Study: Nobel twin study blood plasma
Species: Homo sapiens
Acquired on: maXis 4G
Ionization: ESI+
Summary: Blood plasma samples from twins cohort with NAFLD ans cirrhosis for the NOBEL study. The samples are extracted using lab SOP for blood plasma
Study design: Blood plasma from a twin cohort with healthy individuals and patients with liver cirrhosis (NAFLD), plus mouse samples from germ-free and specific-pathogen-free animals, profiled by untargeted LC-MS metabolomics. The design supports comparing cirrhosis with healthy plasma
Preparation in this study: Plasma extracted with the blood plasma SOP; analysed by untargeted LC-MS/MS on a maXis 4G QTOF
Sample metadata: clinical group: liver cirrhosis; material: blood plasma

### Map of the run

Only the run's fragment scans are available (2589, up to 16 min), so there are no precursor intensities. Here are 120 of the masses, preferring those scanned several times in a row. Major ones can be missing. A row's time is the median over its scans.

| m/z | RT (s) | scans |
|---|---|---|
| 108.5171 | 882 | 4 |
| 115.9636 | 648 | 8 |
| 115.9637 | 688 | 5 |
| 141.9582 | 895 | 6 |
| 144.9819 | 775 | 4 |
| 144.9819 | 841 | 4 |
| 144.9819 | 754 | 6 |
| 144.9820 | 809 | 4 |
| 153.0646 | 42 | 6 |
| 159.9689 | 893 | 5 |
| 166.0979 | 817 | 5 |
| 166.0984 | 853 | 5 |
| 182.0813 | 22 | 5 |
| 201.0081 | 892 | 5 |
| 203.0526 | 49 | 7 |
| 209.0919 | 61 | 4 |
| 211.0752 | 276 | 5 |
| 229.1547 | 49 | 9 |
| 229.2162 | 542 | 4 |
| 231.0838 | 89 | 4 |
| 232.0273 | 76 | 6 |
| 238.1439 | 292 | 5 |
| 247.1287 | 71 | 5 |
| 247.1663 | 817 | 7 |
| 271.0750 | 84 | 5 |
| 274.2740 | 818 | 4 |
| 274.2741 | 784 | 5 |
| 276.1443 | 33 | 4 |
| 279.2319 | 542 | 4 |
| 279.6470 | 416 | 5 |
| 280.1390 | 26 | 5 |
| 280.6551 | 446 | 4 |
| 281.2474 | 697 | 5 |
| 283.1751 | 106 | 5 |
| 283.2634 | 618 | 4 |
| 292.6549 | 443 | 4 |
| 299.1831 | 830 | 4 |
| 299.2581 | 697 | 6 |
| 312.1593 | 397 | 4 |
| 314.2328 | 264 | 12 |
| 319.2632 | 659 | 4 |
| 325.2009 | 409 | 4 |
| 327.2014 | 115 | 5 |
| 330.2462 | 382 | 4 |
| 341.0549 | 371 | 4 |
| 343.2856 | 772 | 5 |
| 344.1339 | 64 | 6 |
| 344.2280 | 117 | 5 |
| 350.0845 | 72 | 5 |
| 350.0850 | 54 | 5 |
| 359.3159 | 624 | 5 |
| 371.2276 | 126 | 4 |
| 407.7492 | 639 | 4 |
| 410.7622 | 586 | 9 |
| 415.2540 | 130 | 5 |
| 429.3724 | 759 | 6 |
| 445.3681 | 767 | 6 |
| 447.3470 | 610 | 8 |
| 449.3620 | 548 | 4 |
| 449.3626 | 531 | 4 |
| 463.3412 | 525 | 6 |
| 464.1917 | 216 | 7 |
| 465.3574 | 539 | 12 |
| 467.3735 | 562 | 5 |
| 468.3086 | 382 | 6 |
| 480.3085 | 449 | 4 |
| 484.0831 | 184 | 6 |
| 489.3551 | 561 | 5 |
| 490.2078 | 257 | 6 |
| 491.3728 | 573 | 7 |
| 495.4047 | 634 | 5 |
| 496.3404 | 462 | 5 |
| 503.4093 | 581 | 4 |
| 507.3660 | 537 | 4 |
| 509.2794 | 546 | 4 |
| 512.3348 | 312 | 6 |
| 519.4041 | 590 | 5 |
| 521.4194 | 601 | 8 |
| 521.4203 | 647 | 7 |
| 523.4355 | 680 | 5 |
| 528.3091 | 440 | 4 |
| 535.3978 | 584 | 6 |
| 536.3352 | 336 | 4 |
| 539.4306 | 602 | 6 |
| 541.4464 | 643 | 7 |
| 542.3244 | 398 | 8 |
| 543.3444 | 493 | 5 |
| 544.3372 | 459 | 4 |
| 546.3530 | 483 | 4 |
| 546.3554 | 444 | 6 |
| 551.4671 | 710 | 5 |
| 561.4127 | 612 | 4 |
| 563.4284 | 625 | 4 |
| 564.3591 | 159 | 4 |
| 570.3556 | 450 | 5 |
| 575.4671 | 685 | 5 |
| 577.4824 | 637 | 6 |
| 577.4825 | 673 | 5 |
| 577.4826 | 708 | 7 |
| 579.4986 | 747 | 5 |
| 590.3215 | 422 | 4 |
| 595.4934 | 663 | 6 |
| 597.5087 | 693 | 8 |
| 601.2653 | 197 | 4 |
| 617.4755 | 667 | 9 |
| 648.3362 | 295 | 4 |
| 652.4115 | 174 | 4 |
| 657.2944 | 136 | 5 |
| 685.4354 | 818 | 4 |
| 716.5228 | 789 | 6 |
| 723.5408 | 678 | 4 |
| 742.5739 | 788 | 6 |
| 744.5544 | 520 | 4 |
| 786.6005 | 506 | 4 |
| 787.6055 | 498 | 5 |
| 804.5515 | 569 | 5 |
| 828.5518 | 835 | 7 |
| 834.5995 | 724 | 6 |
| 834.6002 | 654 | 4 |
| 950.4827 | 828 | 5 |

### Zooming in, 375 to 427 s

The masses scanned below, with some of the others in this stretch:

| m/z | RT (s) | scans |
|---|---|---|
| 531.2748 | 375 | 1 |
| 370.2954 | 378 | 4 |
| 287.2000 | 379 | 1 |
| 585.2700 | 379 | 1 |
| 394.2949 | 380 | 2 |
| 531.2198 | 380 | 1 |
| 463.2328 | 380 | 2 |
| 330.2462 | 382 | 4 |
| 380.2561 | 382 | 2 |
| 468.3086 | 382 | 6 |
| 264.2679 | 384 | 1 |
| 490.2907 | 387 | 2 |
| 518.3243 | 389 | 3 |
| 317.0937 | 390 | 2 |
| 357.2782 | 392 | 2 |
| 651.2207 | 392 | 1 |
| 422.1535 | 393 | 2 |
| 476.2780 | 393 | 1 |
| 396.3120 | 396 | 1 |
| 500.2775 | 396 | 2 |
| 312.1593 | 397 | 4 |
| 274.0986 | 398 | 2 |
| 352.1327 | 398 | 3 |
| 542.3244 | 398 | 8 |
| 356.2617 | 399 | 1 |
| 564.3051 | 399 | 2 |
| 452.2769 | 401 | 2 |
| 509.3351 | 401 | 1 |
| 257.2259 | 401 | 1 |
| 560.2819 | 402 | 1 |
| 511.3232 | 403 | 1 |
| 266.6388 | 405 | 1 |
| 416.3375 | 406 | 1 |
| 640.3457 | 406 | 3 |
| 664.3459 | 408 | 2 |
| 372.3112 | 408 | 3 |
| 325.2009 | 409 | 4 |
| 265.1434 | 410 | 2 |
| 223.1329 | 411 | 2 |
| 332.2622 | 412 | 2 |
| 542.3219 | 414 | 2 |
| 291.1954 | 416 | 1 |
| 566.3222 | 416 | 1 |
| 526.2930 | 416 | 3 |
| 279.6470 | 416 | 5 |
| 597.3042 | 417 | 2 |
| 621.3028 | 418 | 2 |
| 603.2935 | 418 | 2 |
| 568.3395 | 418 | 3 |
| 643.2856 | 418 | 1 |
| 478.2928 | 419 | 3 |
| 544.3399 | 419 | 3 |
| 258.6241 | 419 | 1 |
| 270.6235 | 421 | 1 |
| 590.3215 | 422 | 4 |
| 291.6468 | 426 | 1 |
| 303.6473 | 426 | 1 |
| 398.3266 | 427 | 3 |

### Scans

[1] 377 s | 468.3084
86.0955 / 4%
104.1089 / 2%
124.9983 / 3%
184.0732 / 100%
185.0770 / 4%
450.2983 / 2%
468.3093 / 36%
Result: Ion formula C22H47NO7P+; adduct and structure open. Confidence 1.00.
Assigned peaks:
  m/z 468.3093 C22H47NO7P+ (precursor)
  m/z 184.0732 C5H15NO4P+

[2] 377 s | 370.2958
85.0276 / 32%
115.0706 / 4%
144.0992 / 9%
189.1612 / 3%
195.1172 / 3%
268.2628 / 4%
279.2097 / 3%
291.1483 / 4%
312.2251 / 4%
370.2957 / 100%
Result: Tentative composition C21H40NO4+. Confidence 0.70.
Assigned peaks:
  m/z 370.2957 C21H40NO4+ (precursor)
  m/z 268.2628 C17H34NO+ (loss of C4H6O3)
  m/z 195.1172 C15H15+
  m/z 85.0276 C4H5O2+

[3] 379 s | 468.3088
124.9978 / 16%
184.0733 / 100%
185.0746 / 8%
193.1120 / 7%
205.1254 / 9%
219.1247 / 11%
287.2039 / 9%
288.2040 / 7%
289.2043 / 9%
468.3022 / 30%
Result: Tentative composition C22H47NO7P+. Confidence 0.86.
Assigned peaks:
  m/z 468.3022 C22H47NO7P+ (precursor)
  m/z 219.1247 C13H17NO2+•
  m/z 184.0733 C5H15NO4P+

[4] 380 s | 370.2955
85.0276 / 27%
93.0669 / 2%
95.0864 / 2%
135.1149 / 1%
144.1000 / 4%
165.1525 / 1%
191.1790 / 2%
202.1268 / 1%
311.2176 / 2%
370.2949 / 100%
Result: Ion formula C21H40NO4+; adduct and structure open. This scan alone may not settle the call. Confidence 0.95.
Assigned peaks:
  m/z 370.2949 C21H40NO4+ (precursor)
  m/z 191.1790 C14H23+ (loss of C7H17NO4)
  m/z 85.0276 C4H5O2+

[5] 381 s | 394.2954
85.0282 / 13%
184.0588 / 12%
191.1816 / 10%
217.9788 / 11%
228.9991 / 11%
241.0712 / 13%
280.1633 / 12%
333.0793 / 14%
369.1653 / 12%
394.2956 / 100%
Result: Tentative composition C23H40NO4+. This scan alone may not settle the call.

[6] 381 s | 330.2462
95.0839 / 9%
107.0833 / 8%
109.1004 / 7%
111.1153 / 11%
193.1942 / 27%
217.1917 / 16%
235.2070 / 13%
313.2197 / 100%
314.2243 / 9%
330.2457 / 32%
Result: Tentative composition C18H36NO2S+. Confidence 0.61.
Assigned peaks:
  m/z 330.2457 C18H36NO2S+ (precursor)
  m/z 313.2197 C18H33O2S+ (loss of NH3)
  m/z 193.1942 C14H25+ (loss of C4H11NO2S)
  m/z 109.1004 C8H13+

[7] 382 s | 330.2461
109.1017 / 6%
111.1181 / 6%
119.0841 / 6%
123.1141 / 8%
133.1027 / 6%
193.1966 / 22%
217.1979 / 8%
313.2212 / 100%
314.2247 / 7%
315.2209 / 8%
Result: Tentative composition C18H36NO2S+. This scan alone may not settle the call.

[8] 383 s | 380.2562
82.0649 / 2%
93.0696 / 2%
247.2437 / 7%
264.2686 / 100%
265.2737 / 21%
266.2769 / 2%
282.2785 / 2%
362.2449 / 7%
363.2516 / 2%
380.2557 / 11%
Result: Ion formula C18H39NO5P+; adduct and structure open. Much of the strong signal is not assigned to this ion.

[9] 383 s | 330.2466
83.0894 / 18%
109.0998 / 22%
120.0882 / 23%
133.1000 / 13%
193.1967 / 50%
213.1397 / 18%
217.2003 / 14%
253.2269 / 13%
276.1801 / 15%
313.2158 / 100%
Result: No annotation.

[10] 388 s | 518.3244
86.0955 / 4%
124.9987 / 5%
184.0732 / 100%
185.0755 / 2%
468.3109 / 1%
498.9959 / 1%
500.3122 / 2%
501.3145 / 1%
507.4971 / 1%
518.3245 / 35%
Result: Likely formula C26H48NO7P ([M+H]+, ion C26H49NO7P+). Confidence 0.75.
Assigned peaks:
  m/z 518.3245 C26H49NO7P+ (precursor)
  m/z 184.0732 C5H15NO4P+
  m/z 124.9987 C2H6O4P+

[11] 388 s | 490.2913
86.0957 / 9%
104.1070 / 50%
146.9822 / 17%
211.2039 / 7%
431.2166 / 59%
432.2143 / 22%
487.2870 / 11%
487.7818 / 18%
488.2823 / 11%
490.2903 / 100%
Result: Tentatively the lipid LPC 14:0 (C22H46NO7P, [M+Na]+). Confidence 0.58.
Assigned peaks:
  m/z 490.2903 C22H46NNaO7P+ (precursor)
  m/z 431.2166 C19H37NaO7P+ (loss of C3H9N)
  m/z 146.9822 C2H5NaO4P+
  m/z 104.1070 C5H14NO+
  m/z 86.0957 C5H12N+

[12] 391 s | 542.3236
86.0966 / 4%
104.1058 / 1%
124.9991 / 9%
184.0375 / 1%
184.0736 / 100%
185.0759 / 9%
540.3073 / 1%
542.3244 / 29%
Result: Ion formula C28H49NO7P+; adduct and structure open. Confidence 1.00.
Assigned peaks:
  m/z 542.3244 C28H49NO7P+ (precursor)
  m/z 184.0736 C5H15NO4P+
  m/z 124.9991 C2H6O4P+

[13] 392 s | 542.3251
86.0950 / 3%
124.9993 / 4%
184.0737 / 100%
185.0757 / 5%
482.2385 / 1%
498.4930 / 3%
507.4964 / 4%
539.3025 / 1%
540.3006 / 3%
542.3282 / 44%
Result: Likely formula C28H48NO7P ([M+H]+, ion C28H49NO7P+). Confidence 0.91. Likely class: Glycerophospholipids. This scan alone may not settle the call.
Assigned peaks:
  m/z 542.3282 C28H49NO7P+ (precursor)
  m/z 184.0737 C5H15NO4P+
  m/z 124.9993 C2H6O4P+

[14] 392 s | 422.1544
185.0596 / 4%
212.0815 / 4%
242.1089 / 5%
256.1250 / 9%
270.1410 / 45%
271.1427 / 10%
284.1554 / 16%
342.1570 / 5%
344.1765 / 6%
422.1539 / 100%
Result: [M+H]+ of C20H24FN3O4S; a weak lead is CC(C)c1nc(N(C)S(C)(=O)=O)nc(-c2ccc(F)cc2)c1C=CC1OCCO1 or something close to it. Confidence 0.52.
Assigned peaks:
  m/z 422.1539 C20H25FN3O4S+ (precursor)
  m/z 344.1765 C19H23FN3O2+ (loss of CH2O2S)
  m/z 342.1570 C19H22N2O4+•
  m/z 284.1554 C17H19FN3+ (loss of C3H6O4S)

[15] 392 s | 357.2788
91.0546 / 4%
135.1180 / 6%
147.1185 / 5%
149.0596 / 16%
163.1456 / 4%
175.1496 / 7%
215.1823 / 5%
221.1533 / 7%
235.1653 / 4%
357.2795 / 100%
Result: Ion formula C24H37O2+; adduct and structure open.

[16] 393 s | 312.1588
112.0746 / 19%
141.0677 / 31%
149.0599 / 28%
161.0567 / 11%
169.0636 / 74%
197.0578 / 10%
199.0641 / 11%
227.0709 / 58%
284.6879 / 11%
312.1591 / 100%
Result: [M+H]+ of C19H21NO3, probably Piperettine, O=C(C=CC=CC=Cc1ccc2c(c1)OCO2)N1CCCCC1.

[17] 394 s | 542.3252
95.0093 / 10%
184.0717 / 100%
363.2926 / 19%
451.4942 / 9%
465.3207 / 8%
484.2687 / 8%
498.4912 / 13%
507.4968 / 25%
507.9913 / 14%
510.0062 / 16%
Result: Ion formula C28H49NO7P+; adduct and structure open. This scan alone may not settle the call. Confidence 0.96.

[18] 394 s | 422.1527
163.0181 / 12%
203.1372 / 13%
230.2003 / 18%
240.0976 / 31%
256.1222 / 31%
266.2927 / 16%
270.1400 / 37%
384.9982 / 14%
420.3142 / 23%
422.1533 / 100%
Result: Tentative composition C20H25FN3O4S+. This scan alone may not settle the call.

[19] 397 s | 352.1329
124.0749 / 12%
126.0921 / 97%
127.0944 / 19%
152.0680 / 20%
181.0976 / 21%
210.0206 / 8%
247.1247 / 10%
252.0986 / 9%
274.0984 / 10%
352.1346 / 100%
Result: Fragments with one fitting formula: 124.0749 C7H10NO+.

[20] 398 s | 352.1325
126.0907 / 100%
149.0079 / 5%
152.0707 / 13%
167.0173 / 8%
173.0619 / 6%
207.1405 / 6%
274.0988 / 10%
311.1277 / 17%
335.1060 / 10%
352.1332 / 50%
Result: Likely formula C16H21N3O4S ([M+H]+, ion C16H22N3O4S+). Confidence 0.89.
Chance of each structure for C16H21N3O4S [M+H]+:
  CCC1=C(C)CN(C(=O)NCCc2ccc(S(N)(=O)=O)cc2)C1=O: 38%
  CCC1=C(C)CN(C(=O)NCCc2ccccc2S(N)(=O)=O)C1=O: 9%
  CCC1=C(C)CN(C(=O)NCCc2cccc(S(N)(=O)=O)c2)C1=O: 6%
  something else: 47%
Assigned peaks:
  m/z 352.1332 C16H22N3O4S+ (precursor)
  m/z 335.1060 C16H19N2O4S+ (loss of NH3)
  m/z 173.0619 C8H13O2S+ (loss of C8H9N3O2)
  m/z 152.0707 C8H10NO2+
  m/z 126.0907 C7H12NO+

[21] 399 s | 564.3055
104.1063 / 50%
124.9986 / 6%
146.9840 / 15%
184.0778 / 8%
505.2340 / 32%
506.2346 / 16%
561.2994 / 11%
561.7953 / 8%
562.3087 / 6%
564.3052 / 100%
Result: Appears at about the same time as scan 13, and together they fit one molecule, C28H48NO7P, as [M+H]+ there and [M+Na]+ here. Tentatively the lipid LPC 20:5 (C28H48NO7P, [M+Na]+).

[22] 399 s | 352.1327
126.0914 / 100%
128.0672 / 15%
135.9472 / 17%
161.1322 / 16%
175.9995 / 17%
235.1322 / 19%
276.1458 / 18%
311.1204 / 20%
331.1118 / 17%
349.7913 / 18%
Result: Tentative composition C16H22N3O4S+.

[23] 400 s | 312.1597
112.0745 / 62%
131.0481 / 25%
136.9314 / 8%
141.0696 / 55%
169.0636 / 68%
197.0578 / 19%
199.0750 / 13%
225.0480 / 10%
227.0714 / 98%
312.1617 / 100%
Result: Fragments with one fitting formula: 141.0696 C11H9+.

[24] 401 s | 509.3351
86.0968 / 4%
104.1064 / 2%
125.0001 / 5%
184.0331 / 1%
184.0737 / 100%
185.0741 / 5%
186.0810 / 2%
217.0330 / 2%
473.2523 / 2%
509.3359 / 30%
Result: Ion formula C24H50N2O7P+; adduct and structure open. Confidence 0.95.
Chance of each structure for C24H49N2O7P [M+H]+:
  CCCCCCCCCCCCCCCC(=O)NC(COP(=O)([O-])OCC[N+](C)(C)C)C(=O)O: 14%
  something else: 86%
Assigned peaks:
  m/z 509.3359 C24H50N2O7P+ (precursor)
  m/z 184.0737 C5H15NO4P+
  m/z 125.0001 C2H6O4P+

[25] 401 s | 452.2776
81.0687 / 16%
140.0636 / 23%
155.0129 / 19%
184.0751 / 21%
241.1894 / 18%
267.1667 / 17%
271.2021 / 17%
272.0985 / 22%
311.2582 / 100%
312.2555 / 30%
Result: Tentative composition C21H43NO7P+.

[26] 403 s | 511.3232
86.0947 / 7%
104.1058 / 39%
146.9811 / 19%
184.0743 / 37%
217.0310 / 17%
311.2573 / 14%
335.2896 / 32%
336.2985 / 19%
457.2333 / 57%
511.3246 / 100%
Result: Losses from the precursor: C6H8O6 to 335.2896.

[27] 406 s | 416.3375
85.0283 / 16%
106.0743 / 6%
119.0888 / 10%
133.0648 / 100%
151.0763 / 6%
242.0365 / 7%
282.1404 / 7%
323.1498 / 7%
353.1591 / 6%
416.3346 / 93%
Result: Fragments with one fitting formula: 85.0283 C4H5O2+. Candidate ion formulas, none certain: C23H46NO5+, score 0.13.

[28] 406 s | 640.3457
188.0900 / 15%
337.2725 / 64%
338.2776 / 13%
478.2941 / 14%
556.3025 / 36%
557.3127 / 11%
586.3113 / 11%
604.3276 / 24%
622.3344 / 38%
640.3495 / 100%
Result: Losses from the precursor: H2O to 622.3344, 3 H2O to 586.3113.

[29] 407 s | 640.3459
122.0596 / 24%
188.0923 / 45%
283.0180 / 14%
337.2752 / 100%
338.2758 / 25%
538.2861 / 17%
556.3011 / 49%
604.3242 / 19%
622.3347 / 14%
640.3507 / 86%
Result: Losses from the precursor: H2O to 622.3347, 2 H2O to 604.3242. Fragments with one fitting formula: 122.0596 C7H8NO+.

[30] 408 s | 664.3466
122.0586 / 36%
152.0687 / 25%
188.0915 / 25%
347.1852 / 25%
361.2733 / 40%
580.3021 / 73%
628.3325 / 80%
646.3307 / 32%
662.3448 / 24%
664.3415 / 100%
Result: Tentative composition C31H55NO12P+. This scan alone may not settle the call.

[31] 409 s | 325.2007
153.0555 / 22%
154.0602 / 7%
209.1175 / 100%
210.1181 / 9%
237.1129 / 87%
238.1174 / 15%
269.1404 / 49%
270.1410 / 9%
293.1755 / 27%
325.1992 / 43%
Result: Tentative composition C18H29O5+. This scan alone may not settle the call.

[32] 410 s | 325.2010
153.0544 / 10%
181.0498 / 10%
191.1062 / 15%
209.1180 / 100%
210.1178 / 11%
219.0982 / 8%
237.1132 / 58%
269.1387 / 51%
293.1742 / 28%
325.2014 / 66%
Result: Tentative composition C18H29O5+. This scan alone may not settle the call.

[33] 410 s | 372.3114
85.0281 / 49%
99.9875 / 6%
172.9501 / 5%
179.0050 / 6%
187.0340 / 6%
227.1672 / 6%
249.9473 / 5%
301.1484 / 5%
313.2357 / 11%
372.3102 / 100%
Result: Tentative composition C21H42NO4+. Confidence 0.81.
Assigned peaks:
  m/z 372.3102 C21H42NO4+ (precursor)
  m/z 313.2357 C18H33O4+ (loss of C3H9N)
  m/z 85.0281 C4H5O2+

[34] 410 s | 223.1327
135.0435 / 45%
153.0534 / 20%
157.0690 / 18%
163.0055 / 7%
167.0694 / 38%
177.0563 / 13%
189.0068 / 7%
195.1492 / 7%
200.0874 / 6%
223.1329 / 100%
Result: Ion formula C13H19O3+; adduct and structure open. Confidence 0.97.
Assigned peaks:
  m/z 223.1329 C13H19O3+ (precursor)
  m/z 167.0694 C9H11O3+ (loss of C4H8)
  m/z 153.0534 C8H9O3+ (loss of C5H10)
  m/z 135.0435 C8H7O2+ (loss of C5H12O)

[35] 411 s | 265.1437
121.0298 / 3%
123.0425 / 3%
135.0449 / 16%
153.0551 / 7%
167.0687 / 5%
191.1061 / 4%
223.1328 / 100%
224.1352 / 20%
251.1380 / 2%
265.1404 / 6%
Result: Likely formula C15H20O4 ([M+H]+, ion C15H21O4+). This scan alone may not settle the call. Confidence 0.85.
Assigned peaks:
  m/z 265.1404 C15H21O4+ (precursor)
  m/z 223.1328 C13H19O3+ (loss of C2H2O)
  m/z 191.1061 C12H15O2+ (loss of C3H6O2)
  m/z 153.0551 C8H9O3+ (loss of C7H12O)

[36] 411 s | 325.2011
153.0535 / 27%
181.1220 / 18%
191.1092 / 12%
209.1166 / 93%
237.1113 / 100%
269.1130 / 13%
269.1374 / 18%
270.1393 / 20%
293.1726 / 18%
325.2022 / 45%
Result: Tentative composition C18H29O5+. Confidence 0.78.
Assigned peaks:
  m/z 325.2022 C18H29O5+ (precursor)
  m/z 269.1374 C14H21O5+ (loss of C4H8)
  m/z 237.1113 C13H17O4+ (loss of C5H12O)
  m/z 209.1166 C12H17O3+ (loss of C6H12O2)
  m/z 181.1220 C11H17O2+ (loss of C7H12O3)
  m/z 153.0535 C8H9O3+ (loss of C10H20O2)

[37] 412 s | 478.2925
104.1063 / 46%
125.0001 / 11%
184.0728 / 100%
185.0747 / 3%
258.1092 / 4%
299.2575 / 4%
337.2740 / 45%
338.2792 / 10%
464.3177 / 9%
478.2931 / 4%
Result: Ion formula C23H45NO7P+; adduct and structure open. Confidence 1.00. Likely class: Glycerophospholipids.
Assigned peaks:
  m/z 478.2931 C23H45NO7P+ (precursor)
  m/z 337.2740 C21H37O3+ (loss of C2H8NO4P)
  m/z 184.0728 C5H15NO4P+
  m/z 125.0001 C2H6O4P+
  m/z 104.1063 C5H14NO+

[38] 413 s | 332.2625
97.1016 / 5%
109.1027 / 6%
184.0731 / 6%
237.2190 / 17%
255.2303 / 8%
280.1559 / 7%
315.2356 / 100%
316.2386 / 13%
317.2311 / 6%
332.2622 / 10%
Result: Tentative composition C18H38NO2S+. This scan alone may not settle the call.

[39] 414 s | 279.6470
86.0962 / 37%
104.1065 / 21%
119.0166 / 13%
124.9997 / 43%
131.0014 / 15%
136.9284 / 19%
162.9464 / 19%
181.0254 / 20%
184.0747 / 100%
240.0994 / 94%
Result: Not annotated.

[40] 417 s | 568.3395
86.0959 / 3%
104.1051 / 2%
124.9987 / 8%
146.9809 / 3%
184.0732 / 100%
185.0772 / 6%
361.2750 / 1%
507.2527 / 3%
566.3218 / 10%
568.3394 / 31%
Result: Ion formula C30H51NO7P+; adduct and structure open. Confidence 0.99.
Assigned peaks:
  m/z 568.3394 C30H51NO7P+ (precursor)
  m/z 184.0732 C5H15NO4P+
  m/z 124.9987 C2H6O4P+

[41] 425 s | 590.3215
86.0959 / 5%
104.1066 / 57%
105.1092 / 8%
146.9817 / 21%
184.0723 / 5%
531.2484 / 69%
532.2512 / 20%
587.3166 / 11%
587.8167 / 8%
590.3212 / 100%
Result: Likely the lipid LPC 22:6 (C30H50NO7P, [M+Na]+). Confidence 0.90.
Assigned peaks:
  m/z 590.3212 C30H50NNaO7P+ (precursor)
  m/z 531.2484 C27H41NaO7P+ (loss of C3H9N)
  m/z 146.9817 C2H5NaO4P+
  m/z 104.1066 C5H14NO+
  m/z 86.0959 C5H12N+

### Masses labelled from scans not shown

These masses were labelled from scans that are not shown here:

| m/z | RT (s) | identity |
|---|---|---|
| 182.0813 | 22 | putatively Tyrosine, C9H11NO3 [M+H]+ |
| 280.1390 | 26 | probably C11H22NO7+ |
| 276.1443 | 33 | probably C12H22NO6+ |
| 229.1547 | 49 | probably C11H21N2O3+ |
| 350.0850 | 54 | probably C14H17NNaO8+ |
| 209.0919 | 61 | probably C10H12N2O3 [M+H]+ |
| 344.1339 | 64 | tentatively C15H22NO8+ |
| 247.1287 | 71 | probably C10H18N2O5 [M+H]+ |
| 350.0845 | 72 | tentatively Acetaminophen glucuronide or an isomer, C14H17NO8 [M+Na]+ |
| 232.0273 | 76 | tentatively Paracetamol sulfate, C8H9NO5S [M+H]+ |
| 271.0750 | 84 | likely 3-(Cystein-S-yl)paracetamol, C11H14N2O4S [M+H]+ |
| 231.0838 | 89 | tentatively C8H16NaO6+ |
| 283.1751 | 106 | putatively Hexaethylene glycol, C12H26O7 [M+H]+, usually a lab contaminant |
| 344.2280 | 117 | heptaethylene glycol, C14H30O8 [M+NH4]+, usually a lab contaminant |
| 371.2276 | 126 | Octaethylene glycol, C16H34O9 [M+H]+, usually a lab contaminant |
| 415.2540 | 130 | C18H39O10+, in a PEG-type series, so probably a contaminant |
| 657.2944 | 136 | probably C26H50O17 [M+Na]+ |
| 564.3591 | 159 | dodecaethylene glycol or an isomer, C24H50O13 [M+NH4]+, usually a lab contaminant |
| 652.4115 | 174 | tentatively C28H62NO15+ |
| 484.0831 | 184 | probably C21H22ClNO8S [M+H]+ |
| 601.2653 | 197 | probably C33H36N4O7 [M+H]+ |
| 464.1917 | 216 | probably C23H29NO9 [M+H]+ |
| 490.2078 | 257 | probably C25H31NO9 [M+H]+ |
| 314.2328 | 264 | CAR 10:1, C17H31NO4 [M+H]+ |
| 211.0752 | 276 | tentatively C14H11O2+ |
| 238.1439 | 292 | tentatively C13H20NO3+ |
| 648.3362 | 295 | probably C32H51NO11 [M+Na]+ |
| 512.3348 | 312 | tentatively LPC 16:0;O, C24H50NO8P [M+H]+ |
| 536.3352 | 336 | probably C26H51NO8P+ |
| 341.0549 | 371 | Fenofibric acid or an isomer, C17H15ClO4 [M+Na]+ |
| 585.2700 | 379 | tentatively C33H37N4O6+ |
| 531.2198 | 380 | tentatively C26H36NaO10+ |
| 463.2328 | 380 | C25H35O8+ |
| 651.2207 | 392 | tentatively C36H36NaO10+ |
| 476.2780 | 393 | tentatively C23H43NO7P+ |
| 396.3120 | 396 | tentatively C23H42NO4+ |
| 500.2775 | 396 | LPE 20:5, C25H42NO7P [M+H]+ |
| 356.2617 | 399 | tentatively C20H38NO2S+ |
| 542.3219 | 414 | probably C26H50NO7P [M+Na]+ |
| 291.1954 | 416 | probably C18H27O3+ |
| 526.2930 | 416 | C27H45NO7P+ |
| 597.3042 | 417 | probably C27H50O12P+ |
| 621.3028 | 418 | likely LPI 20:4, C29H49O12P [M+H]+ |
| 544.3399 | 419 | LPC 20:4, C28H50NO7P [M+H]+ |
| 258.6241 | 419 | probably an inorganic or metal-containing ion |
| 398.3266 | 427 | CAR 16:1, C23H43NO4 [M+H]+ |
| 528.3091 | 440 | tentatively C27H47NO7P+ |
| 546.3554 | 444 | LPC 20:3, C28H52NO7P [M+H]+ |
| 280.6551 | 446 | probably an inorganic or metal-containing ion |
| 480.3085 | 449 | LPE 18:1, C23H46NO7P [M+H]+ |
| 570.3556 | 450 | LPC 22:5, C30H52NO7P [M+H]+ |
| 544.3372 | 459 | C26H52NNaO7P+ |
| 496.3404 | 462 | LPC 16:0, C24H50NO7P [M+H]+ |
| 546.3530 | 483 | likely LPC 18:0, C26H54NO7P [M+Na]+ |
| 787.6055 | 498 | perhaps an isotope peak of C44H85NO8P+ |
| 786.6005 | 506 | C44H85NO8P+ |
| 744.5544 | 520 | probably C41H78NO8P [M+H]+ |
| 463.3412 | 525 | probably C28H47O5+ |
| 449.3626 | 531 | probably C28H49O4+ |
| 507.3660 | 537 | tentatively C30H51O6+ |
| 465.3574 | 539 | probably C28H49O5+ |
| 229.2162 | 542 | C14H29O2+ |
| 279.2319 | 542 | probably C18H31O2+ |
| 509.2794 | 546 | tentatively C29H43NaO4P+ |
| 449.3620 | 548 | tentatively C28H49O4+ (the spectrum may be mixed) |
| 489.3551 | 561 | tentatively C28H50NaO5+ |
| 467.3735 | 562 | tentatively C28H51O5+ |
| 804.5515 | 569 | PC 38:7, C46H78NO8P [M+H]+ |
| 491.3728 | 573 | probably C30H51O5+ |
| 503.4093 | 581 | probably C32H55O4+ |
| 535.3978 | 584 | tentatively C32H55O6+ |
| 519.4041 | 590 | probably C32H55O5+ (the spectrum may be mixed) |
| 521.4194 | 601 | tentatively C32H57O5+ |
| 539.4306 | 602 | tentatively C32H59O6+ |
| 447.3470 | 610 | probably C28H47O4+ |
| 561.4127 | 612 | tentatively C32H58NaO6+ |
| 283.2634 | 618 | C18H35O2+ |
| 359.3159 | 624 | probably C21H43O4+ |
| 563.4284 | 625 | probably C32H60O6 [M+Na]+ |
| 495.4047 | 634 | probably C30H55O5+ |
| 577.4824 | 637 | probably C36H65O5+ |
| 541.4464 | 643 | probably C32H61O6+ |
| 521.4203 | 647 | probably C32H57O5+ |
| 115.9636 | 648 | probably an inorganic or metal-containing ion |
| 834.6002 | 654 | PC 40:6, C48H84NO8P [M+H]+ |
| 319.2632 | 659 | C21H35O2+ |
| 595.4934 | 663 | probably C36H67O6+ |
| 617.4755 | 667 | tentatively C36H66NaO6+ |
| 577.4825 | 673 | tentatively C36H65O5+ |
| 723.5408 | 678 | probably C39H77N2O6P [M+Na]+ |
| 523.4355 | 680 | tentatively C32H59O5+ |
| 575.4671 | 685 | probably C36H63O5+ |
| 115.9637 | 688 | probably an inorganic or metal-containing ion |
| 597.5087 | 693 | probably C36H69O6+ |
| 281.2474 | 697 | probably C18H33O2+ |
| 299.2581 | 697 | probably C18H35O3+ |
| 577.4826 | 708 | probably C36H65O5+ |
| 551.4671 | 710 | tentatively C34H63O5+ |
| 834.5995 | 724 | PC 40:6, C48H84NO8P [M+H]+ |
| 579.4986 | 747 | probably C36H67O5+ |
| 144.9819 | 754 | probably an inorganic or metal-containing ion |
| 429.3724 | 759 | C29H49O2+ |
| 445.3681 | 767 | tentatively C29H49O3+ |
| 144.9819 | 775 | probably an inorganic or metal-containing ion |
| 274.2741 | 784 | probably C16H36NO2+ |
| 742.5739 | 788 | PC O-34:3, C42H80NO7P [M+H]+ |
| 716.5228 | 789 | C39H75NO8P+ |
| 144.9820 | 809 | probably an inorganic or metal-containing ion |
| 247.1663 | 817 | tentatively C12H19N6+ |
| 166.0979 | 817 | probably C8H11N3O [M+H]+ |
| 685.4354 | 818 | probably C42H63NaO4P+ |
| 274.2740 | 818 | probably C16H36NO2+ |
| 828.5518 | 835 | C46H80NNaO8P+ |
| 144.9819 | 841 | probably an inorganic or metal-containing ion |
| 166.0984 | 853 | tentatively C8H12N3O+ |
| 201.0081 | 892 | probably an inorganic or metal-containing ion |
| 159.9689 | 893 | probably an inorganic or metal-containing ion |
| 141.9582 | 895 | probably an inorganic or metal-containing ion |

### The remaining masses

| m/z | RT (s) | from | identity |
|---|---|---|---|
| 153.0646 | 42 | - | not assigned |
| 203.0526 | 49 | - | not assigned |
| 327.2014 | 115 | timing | probably [M+H]+ of the molecule that gives 344.2280 (heptaethylene glycol), usually a lab contaminant |
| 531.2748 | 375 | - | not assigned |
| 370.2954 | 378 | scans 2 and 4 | tentatively C21H40NO4+ |
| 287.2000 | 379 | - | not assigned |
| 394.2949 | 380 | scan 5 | tentatively C23H40NO4+ |
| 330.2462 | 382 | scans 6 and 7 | tentatively C18H36NO2S+ |
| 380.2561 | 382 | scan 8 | probably C18H39NO5P+ (the spectrum may be mixed) |
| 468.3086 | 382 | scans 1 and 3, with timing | probably [M+H]+ of the molecule that gives 490.2907 (tentatively LPC 14:0) |
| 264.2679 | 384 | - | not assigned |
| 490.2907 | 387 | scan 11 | tentatively LPC 14:0, C22H46NO7P [M+Na]+ |
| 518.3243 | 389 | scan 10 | probably C26H48NO7P [M+H]+ |
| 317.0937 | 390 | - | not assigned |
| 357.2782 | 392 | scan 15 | probably C24H37O2+ |
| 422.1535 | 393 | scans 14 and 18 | tentatively CC(C)c1nc(N(C)S(C)(=O)=O)nc(-c2ccc(F)cc2)c1C=CC1OCCO1 or an isomer, C20H24FN3O4S [M+H]+ |
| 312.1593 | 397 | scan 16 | likely Piperettine, C19H21NO3 [M+H]+ |
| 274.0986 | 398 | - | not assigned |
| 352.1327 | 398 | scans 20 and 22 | probably C16H21N3O4S [M+H]+ |
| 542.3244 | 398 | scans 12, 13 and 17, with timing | probably [M+H]+ of the molecule that gives 564.3051 (tentatively LPC 20:5) |
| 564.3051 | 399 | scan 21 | tentatively LPC 20:5, C28H48NO7P [M+Na]+ |
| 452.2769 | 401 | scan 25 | tentatively C21H43NO7P+ |
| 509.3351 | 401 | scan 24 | C24H50N2O7P+ |
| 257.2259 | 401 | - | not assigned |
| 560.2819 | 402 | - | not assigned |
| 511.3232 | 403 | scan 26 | not assigned |
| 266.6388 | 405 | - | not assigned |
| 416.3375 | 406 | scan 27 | not assigned |
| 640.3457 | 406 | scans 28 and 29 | not assigned |
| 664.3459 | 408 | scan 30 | tentatively C31H55NO12P+ |
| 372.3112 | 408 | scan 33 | tentatively C21H42NO4+ |
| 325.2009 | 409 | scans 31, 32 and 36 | tentatively C18H29O5+ |
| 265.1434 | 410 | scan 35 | probably C15H20O4 [M+H]+ |
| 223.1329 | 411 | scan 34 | C13H19O3+ |
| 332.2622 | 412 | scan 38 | tentatively C18H38NO2S+ |
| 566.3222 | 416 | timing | probably [M+Na]+ of the molecule that gives 544.3399 (LPC 20:4) |
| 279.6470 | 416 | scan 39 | not assigned |
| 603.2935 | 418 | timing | probably [M+H-H2O]+ of the molecule that gives 621.3028 (likely LPI 20:4) |
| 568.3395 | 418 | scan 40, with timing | probably [M+H]+ of the molecule that gives 590.3215 (likely LPC 22:6) |
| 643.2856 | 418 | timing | probably [M+Na]+ of the molecule that gives 621.3028 (likely LPI 20:4) |
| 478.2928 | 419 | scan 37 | C23H45NO7P+ |
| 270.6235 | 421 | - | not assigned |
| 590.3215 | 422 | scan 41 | likely LPC 22:6, C30H50NO7P [M+Na]+ |
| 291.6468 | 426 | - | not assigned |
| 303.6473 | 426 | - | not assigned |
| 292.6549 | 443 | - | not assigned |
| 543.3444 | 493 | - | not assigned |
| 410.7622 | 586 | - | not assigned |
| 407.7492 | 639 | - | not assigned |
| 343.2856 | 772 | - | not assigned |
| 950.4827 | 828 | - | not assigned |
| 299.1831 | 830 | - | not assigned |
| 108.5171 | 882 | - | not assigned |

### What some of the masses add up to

- At 117 s, 2 masses probably come from one molecule, heptaethylene glycol (C14H30O8), usually a lab contaminant: 344.2280 [M+NH4]+ and 327.2014 [M+H]+.
- At 387 s, 2 masses probably come from one molecule, tentatively LPC 14:0 (C22H46NO7P): 490.2907 [M+Na]+ and 468.3086 [M+H]+.
- At 399 s, 2 masses probably come from one molecule, tentatively LPC 20:5 (C28H48NO7P): 564.3051 [M+Na]+ and 542.3244 [M+H]+.
- At 418 s, 3 masses probably come from one molecule, likely LPI 20:4 (C29H49O12P): 621.3028 [M+H]+, 643.2856 [M+Na]+ and 603.2935 [M+H-H2O]+.
- At 419 s, 2 masses probably come from one molecule, LPC 20:4 (C28H50NO7P): 544.3399 [M+H]+ and 566.3222 [M+Na]+.
- At 422 s, 2 masses probably come from one molecule, likely LPC 22:6 (C30H50NO7P): 590.3215 [M+Na]+ and 568.3395 [M+H]+.